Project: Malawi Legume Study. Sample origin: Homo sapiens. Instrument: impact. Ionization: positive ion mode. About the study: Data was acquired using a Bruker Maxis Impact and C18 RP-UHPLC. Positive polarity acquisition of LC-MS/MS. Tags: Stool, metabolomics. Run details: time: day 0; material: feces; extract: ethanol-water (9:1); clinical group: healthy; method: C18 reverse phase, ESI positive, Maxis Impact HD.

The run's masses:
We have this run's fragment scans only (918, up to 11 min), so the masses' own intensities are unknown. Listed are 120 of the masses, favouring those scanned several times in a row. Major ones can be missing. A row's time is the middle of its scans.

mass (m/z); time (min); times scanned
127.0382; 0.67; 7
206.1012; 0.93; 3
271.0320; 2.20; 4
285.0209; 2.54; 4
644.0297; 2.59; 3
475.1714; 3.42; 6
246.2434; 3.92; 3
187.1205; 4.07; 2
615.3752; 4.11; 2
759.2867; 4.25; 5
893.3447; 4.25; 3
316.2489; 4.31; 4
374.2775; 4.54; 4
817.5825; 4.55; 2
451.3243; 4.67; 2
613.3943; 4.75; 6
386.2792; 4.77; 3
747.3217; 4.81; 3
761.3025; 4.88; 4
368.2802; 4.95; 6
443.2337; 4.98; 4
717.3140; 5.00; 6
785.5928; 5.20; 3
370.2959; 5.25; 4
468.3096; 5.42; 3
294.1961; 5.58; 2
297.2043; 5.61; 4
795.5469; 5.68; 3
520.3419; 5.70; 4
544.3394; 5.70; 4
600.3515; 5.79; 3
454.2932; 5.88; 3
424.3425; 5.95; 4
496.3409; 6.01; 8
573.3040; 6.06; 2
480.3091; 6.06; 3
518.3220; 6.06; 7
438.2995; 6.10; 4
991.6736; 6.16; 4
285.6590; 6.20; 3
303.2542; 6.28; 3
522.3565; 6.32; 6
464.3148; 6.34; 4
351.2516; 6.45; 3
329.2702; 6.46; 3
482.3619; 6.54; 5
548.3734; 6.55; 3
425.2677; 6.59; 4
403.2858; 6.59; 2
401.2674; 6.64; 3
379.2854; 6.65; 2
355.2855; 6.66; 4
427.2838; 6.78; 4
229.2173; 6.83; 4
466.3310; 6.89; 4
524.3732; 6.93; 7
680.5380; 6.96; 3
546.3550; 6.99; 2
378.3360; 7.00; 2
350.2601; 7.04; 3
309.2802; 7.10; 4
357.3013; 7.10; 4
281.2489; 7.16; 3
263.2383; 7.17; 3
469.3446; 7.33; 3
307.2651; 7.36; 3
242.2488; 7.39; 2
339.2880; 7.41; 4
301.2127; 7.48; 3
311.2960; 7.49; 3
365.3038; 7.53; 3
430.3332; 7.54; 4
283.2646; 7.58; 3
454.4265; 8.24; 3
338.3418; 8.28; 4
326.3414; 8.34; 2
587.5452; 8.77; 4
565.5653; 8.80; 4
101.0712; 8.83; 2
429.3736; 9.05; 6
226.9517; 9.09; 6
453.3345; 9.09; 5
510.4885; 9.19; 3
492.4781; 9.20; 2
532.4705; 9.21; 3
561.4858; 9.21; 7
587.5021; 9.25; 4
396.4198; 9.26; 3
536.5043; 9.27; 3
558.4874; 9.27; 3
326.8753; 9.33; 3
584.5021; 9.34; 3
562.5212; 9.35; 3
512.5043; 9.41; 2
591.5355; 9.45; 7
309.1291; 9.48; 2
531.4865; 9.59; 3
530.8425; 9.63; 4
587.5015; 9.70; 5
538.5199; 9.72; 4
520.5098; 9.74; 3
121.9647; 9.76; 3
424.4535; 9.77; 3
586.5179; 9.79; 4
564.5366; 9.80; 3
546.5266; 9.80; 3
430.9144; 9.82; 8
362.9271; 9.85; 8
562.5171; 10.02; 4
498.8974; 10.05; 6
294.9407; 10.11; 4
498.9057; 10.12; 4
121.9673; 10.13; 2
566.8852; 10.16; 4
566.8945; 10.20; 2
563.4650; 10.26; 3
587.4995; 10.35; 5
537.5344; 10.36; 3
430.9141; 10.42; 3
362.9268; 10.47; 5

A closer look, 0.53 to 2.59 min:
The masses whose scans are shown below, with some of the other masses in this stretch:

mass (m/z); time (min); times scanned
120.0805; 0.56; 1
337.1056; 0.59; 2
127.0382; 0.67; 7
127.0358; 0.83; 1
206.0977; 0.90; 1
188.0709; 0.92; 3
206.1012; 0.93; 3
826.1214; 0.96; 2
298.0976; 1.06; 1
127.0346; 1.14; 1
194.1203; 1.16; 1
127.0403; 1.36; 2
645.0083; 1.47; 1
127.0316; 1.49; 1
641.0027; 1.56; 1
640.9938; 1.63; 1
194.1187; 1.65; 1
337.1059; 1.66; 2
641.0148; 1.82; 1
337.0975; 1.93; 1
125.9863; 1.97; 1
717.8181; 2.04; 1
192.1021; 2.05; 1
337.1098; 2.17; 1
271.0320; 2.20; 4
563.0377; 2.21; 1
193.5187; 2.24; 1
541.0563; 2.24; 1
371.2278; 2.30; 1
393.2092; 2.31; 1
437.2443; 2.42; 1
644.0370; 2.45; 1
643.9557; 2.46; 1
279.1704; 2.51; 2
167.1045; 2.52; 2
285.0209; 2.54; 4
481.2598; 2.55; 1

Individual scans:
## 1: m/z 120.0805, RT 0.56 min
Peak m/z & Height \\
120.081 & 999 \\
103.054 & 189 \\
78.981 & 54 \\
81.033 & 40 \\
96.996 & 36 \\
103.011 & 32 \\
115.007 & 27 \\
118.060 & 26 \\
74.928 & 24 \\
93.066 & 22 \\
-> Ion formula probably C8H10N+.

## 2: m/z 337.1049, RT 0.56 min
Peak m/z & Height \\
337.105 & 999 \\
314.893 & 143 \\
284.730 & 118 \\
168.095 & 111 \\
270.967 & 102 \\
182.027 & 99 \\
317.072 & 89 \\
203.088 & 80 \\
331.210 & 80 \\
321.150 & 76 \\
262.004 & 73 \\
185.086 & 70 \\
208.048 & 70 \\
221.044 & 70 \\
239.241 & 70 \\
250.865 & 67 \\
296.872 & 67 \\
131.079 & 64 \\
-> Ion formula probably C18H18NaO5+. Another ion of the same compound would help confirm this.

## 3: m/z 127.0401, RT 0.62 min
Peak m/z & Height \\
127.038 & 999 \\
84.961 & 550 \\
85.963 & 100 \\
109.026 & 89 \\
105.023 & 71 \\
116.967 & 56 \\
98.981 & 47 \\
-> Ion formula probably C6H7O3+. A better scan would help confirm this.

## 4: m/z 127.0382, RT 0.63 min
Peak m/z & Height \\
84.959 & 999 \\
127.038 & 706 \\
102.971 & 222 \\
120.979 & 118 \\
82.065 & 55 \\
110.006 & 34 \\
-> Likely inorganic or metal-containing ion. Estimated probability 0.80.

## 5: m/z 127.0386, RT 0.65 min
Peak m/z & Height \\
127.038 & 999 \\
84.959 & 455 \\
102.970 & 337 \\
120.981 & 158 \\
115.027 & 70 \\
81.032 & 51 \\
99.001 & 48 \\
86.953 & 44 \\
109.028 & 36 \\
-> Ion formula probably C6H7O3+.

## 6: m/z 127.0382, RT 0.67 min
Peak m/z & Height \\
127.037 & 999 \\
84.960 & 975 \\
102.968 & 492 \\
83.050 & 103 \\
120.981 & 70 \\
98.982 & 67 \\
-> Likely inorganic or metal-containing ion. Estimated probability 0.80.

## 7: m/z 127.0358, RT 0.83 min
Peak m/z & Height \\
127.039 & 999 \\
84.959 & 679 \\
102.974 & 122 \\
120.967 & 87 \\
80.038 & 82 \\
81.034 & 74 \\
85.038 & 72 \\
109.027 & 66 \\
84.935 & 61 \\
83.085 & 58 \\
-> Likely inorganic or metal-containing ion. A better scan would help confirm this. Estimated probability 0.51.

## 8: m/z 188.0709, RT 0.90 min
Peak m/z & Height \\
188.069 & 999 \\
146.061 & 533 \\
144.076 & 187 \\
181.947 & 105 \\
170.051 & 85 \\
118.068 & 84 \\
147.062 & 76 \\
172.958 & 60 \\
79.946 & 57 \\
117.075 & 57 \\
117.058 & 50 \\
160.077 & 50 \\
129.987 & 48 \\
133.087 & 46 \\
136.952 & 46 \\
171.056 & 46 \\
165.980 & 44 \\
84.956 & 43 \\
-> Ion formula C11H10NO2+; adduct and structure open.

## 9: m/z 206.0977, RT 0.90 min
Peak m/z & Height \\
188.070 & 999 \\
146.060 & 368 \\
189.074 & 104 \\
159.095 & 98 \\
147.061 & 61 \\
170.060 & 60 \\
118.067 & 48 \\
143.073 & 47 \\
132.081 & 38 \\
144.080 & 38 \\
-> Ion formula probably C15H12N+. Possibly formed in the source. Some main peaks are unassigned, so the spectrum may be mixed.

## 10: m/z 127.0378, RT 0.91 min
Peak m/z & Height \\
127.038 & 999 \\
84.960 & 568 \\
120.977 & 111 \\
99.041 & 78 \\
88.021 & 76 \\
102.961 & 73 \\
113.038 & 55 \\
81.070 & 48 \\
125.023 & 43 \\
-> Ion formula probably C6H7O3+. A better scan would help confirm this.

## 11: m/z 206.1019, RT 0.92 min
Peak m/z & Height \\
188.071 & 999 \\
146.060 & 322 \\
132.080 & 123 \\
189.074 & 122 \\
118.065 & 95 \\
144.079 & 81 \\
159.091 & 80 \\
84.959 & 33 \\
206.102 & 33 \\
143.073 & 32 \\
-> Formula: undetermined. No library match.

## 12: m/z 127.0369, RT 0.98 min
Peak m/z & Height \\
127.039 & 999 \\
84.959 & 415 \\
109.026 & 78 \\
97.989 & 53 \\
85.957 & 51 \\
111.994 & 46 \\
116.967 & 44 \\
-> Likely inorganic or metal-containing ion. A better scan would help confirm this. Estimated probability 0.72.

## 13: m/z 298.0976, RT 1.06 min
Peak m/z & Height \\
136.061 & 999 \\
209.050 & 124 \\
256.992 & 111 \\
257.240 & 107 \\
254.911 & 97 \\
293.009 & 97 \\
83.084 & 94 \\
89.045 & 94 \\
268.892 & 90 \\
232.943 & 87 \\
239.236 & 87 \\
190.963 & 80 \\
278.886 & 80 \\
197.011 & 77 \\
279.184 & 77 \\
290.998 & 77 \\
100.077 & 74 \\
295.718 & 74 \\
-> [M+H]+ of C11H15N5O3S; best candidate, uncertain: 5'-methylthioadenosine, CSCC1OC(n2cnc3c(N)ncnc32)C(O)C1O. A better scan would help confirm this. Estimated probability 0.54.
Annotated peaks: 83.084: C6H11+ | 100.077: C5H10NO+ | 136.061: C5H6N5+ | 197.011: C6H5N4O2S+
Ranked candidates for C11H15N5O3S [M+H]+: 5'-methylthioadenosine, CSCC1OC(n2cnc3c(N)ncnc32)C(O)C1O (0.54) | CSC1C(O)C(CO)OC1n1cnc2c(N)ncnc21 (0.10) | CC1(n2cnc3c(N)ncnc32)OC(CO)C(O)C1S (0.04) | something else (0.32)

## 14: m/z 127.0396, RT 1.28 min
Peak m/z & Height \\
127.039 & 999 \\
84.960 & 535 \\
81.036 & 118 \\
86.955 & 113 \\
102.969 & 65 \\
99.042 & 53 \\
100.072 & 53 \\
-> Ion formula probably C6H7O3+. A better scan would help confirm this.

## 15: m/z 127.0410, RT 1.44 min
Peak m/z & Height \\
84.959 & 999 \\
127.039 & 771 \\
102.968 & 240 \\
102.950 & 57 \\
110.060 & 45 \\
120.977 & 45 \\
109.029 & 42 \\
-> Likely inorganic or metal-containing ion. A better scan would help confirm this. Estimated probability 0.73.

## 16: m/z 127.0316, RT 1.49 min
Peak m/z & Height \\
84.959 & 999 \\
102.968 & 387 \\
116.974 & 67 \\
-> Reads as calcium adduct ion (CaC4H9NO+). Estimated probability 0.50.

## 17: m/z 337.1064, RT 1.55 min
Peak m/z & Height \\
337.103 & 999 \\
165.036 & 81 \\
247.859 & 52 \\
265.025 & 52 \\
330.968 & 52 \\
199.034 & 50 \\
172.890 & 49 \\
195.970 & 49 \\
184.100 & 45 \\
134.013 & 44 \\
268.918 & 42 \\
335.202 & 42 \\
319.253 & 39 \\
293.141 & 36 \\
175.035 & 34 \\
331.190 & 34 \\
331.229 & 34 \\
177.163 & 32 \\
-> Ion formula C18H18NaO5+; adduct and structure open. Another ion of the same compound would help confirm this.

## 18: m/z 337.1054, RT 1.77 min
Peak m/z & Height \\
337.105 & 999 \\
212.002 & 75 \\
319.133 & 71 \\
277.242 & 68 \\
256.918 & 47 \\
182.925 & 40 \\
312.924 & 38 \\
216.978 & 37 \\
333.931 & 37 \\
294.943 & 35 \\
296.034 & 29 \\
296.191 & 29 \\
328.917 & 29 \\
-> Ion formula probably C18H18NaO5+. Another ion of the same compound would help confirm this.

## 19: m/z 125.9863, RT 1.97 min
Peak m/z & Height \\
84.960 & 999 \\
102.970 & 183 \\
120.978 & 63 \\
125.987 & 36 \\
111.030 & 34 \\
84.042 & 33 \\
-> Reads as calcium adduct ion (CaC3H4NO2+). Estimated probability 0.89.

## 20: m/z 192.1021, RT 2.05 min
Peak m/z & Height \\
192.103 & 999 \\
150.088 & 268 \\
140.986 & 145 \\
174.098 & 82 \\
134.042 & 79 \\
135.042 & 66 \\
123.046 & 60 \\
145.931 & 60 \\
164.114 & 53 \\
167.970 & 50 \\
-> Ion formula C11H14NO2+; adduct and structure open. A better scan would help confirm this.

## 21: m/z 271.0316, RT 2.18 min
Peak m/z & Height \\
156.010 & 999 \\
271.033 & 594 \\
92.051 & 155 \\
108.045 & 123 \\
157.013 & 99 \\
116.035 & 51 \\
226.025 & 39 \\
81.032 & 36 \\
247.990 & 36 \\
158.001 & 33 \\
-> Likely sulfamethizole, Cc1nnc(NS(=O)(=O)c2ccc(N)cc2)s1 (C9H10N4O2S2, [M+H]+). Estimated probability 0.89.
Annotated peaks: 92.051: C6H6N+ from *c1ccc(N)cc1 | 108.045: C6H6NO+ | 156.010: C6H6NO2S+ from *S(=O)(=O)c1ccc(N)cc1 | 271.033: C9H11N4O2S2+ precursor
Ranked candidates for C9H10N4O2S2 [M+H]+: sulfamethizole, Cc1nnc(NS(=O)(=O)c2ccc(N)cc2)s1 (0.89) | something else (0.11)

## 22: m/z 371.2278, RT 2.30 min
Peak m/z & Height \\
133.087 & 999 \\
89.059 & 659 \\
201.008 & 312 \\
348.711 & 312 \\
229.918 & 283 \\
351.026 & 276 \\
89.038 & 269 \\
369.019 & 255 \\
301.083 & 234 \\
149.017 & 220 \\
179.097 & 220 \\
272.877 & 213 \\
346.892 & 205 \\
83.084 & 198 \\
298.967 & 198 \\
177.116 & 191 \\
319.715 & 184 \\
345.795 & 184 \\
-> Ion formula C16H35O9+; adduct and structure open. A better scan would help confirm this. Some main peaks are unassigned, so the spectrum may be mixed.

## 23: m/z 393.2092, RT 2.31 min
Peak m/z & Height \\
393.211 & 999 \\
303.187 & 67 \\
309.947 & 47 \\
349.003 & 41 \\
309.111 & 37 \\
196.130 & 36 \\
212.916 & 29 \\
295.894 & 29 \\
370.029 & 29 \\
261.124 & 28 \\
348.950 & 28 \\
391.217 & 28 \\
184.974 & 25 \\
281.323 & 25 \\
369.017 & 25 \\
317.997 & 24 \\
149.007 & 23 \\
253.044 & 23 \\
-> Ion formula C16H34NaO9+; adduct and structure open. Another ion of the same compound would help confirm this.

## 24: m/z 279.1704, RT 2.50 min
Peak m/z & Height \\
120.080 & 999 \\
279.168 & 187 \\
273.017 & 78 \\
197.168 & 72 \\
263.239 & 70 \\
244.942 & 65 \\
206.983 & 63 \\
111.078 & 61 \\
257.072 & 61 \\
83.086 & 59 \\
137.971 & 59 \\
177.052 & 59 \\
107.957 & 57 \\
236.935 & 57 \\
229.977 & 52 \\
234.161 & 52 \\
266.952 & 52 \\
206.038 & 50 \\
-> Likely formula C15H22N2O3 ([M+H]+, ion C15H23N2O3+). A better scan would help confirm this. Estimated probability 0.86.
Annotated peaks: 83.086: C6H11+ | 120.080: C8H10N+ | 279.168: C15H23N2O3+ precursor

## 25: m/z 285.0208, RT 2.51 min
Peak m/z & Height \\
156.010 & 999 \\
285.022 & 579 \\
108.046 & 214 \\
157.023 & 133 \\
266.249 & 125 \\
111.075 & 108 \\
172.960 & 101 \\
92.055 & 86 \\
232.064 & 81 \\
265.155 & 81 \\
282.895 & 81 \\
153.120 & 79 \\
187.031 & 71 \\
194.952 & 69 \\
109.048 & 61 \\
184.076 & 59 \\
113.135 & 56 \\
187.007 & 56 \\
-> [M+H]+ of C10H9ClN4O2S; best candidate, uncertain: Sulfachloropyridazine, Nc1ccc(S(=O)(=O)Nc2ccc(Cl)nn2)cc1. Estimated probability 0.58.
Annotated peaks: 187.031: C10H7N2S+ (loss of H3ClN2O2) | 285.022: C10H10ClN4O2S+ precursor
Ranked candidates for C10H9ClN4O2S [M+H]+: Sulfachloropyridazine, Nc1ccc(S(=O)(=O)Nc2ccc(Cl)nn2)cc1 (0.58) | Sulfaclozine, Nc1ccc(S(=O)(=O)Nc2cncc(Cl)n2)cc1 (0.32) | something else (0.10)

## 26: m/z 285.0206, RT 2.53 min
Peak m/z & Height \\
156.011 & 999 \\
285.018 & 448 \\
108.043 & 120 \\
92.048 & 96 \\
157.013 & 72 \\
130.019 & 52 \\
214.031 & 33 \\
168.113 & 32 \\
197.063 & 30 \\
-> Likely Sulfachloropyridazine, Nc1ccc(S(=O)(=O)Nc2ccc(Cl)nn2)cc1 (C10H9ClN4O2S, [M+H]+). Estimated probability 0.88. Class: Benzene and substituted derivatives.
Annotated peaks: 92.048: C6H6N+ from *c1ccc(N)cc1 | 108.043: C6H6NO+ | 156.011: C6H6NO2S+ from *S(=O)(=O)c1ccc(N)cc1 | 285.018: C10H10ClN4O2S+ precursor
Ranked candidates for C10H9ClN4O2S [M+H]+: Sulfachloropyridazine, Nc1ccc(S(=O)(=O)Nc2ccc(Cl)nn2)cc1 (0.88) | Sulfaclozine, Nc1ccc(S(=O)(=O)Nc2cncc(Cl)n2)cc1 (0.04) | something else (0.08)

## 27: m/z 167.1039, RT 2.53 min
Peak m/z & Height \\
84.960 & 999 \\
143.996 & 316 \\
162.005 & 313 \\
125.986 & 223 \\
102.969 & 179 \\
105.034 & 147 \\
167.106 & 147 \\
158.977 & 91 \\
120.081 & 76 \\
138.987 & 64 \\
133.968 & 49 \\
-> Likely inorganic or metal-containing ion. A better scan would help confirm this. Estimated probability 0.70.

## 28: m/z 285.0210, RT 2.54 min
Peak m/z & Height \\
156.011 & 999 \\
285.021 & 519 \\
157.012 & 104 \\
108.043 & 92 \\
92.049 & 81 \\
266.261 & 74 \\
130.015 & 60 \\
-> Likely Sulfachloropyridazine, Nc1ccc(S(=O)(=O)Nc2ccc(Cl)nn2)cc1 (C10H9ClN4O2S, [M+H]+). Estimated probability 0.73.
Annotated peaks: 92.049: C6H6N+ from *c1ccc(N)cc1 | 130.015: C4H5ClN3+ from *Nc1ccc(Cl)nn1 | 156.011: C6H6NO2S+ from *S(=O)(=O)c1ccc(N)cc1 | 285.021: C10H10ClN4O2S+ precursor
Ranked candidates for C10H9ClN4O2S [M+H]+: Sulfachloropyridazine, Nc1ccc(S(=O)(=O)Nc2ccc(Cl)nn2)cc1 (0.73) | Sulfaclozine, Nc1ccc(S(=O)(=O)Nc2cncc(Cl)n2)cc1 (0.09) | something else (0.18)

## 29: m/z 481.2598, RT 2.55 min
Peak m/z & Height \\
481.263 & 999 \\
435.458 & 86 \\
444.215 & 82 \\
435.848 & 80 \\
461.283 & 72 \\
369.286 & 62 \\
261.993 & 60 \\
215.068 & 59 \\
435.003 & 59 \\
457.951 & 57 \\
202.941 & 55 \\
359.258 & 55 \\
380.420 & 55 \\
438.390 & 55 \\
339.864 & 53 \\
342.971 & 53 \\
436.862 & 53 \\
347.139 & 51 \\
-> Ion formula probably C20H42NaO11+. Another ion of the same compound would help confirm this.

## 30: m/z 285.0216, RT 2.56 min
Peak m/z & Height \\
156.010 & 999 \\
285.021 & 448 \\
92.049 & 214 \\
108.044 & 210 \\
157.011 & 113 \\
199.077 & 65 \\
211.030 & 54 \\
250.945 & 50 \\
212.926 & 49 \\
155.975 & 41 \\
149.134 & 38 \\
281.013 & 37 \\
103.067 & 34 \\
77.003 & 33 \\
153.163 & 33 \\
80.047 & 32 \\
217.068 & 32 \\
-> Likely Sulfachloropyridazine, Nc1ccc(S(=O)(=O)Nc2ccc(Cl)nn2)cc1 (C10H9ClN4O2S, [M+H]+). A better scan would help confirm this. Estimated probability 0.77.
Annotated peaks: 92.049: C6H6N+ from *c1ccc(N)cc1 | 108.044: C6H6NO+ | 211.030: C7H7N4O2S+ (loss of C3H3Cl) | 285.021: C10H10ClN4O2S+ precursor
Ranked candidates for C10H9ClN4O2S [M+H]+: Sulfachloropyridazine, Nc1ccc(S(=O)(=O)Nc2ccc(Cl)nn2)cc1 (0.77) | Sulfaclozine, Nc1ccc(S(=O)(=O)Nc2cncc(Cl)n2)cc1 (0.10) | something else (0.13)

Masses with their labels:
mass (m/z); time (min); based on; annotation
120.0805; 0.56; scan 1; tentatively C8H10N+
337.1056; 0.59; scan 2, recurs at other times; tentatively C18H18NaO5+ (perhaps background, or a peak's tail)
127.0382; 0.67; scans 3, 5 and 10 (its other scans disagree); tentatively C6H7O3+
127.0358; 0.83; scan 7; probably an inorganic or metal-containing ion
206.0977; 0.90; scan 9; tentatively C15H12N+ (the spectrum may be mixed)
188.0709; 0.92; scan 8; probably C11H10NO2+
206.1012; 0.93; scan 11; unassigned
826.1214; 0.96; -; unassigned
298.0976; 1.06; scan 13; tentatively 5'-methylthioadenosine, C11H15N5O3S [M+H]+
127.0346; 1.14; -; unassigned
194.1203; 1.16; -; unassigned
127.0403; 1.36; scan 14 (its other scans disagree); tentatively C6H7O3+
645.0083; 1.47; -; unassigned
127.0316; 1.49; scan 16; probably a calcium adduct ion
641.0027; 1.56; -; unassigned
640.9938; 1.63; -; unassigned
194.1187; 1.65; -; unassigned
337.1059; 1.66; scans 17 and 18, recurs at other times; probably C18H18NaO5+ (perhaps background, or a peak's tail)
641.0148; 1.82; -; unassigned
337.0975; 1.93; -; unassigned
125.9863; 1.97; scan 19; probably a calcium adduct ion
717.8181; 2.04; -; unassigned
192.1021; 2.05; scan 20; probably C11H14NO2+
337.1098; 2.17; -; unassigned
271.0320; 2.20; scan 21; likely sulfamethizole, C9H10N4O2S2 [M+H]+, often an added standard
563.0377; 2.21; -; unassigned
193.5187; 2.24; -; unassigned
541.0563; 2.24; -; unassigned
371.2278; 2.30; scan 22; probably C16H35O9+ (the spectrum may be mixed)
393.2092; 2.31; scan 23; probably C16H34NaO9+
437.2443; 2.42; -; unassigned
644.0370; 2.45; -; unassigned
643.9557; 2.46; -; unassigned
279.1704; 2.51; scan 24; probably C15H22N2O3 [M+H]+
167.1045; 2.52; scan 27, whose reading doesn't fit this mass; unassigned
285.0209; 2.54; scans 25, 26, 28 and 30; likely Sulfachloropyridazine, C10H9ClN4O2S [M+H]+, often an added standard
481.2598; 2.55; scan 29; tentatively C20H42NaO11+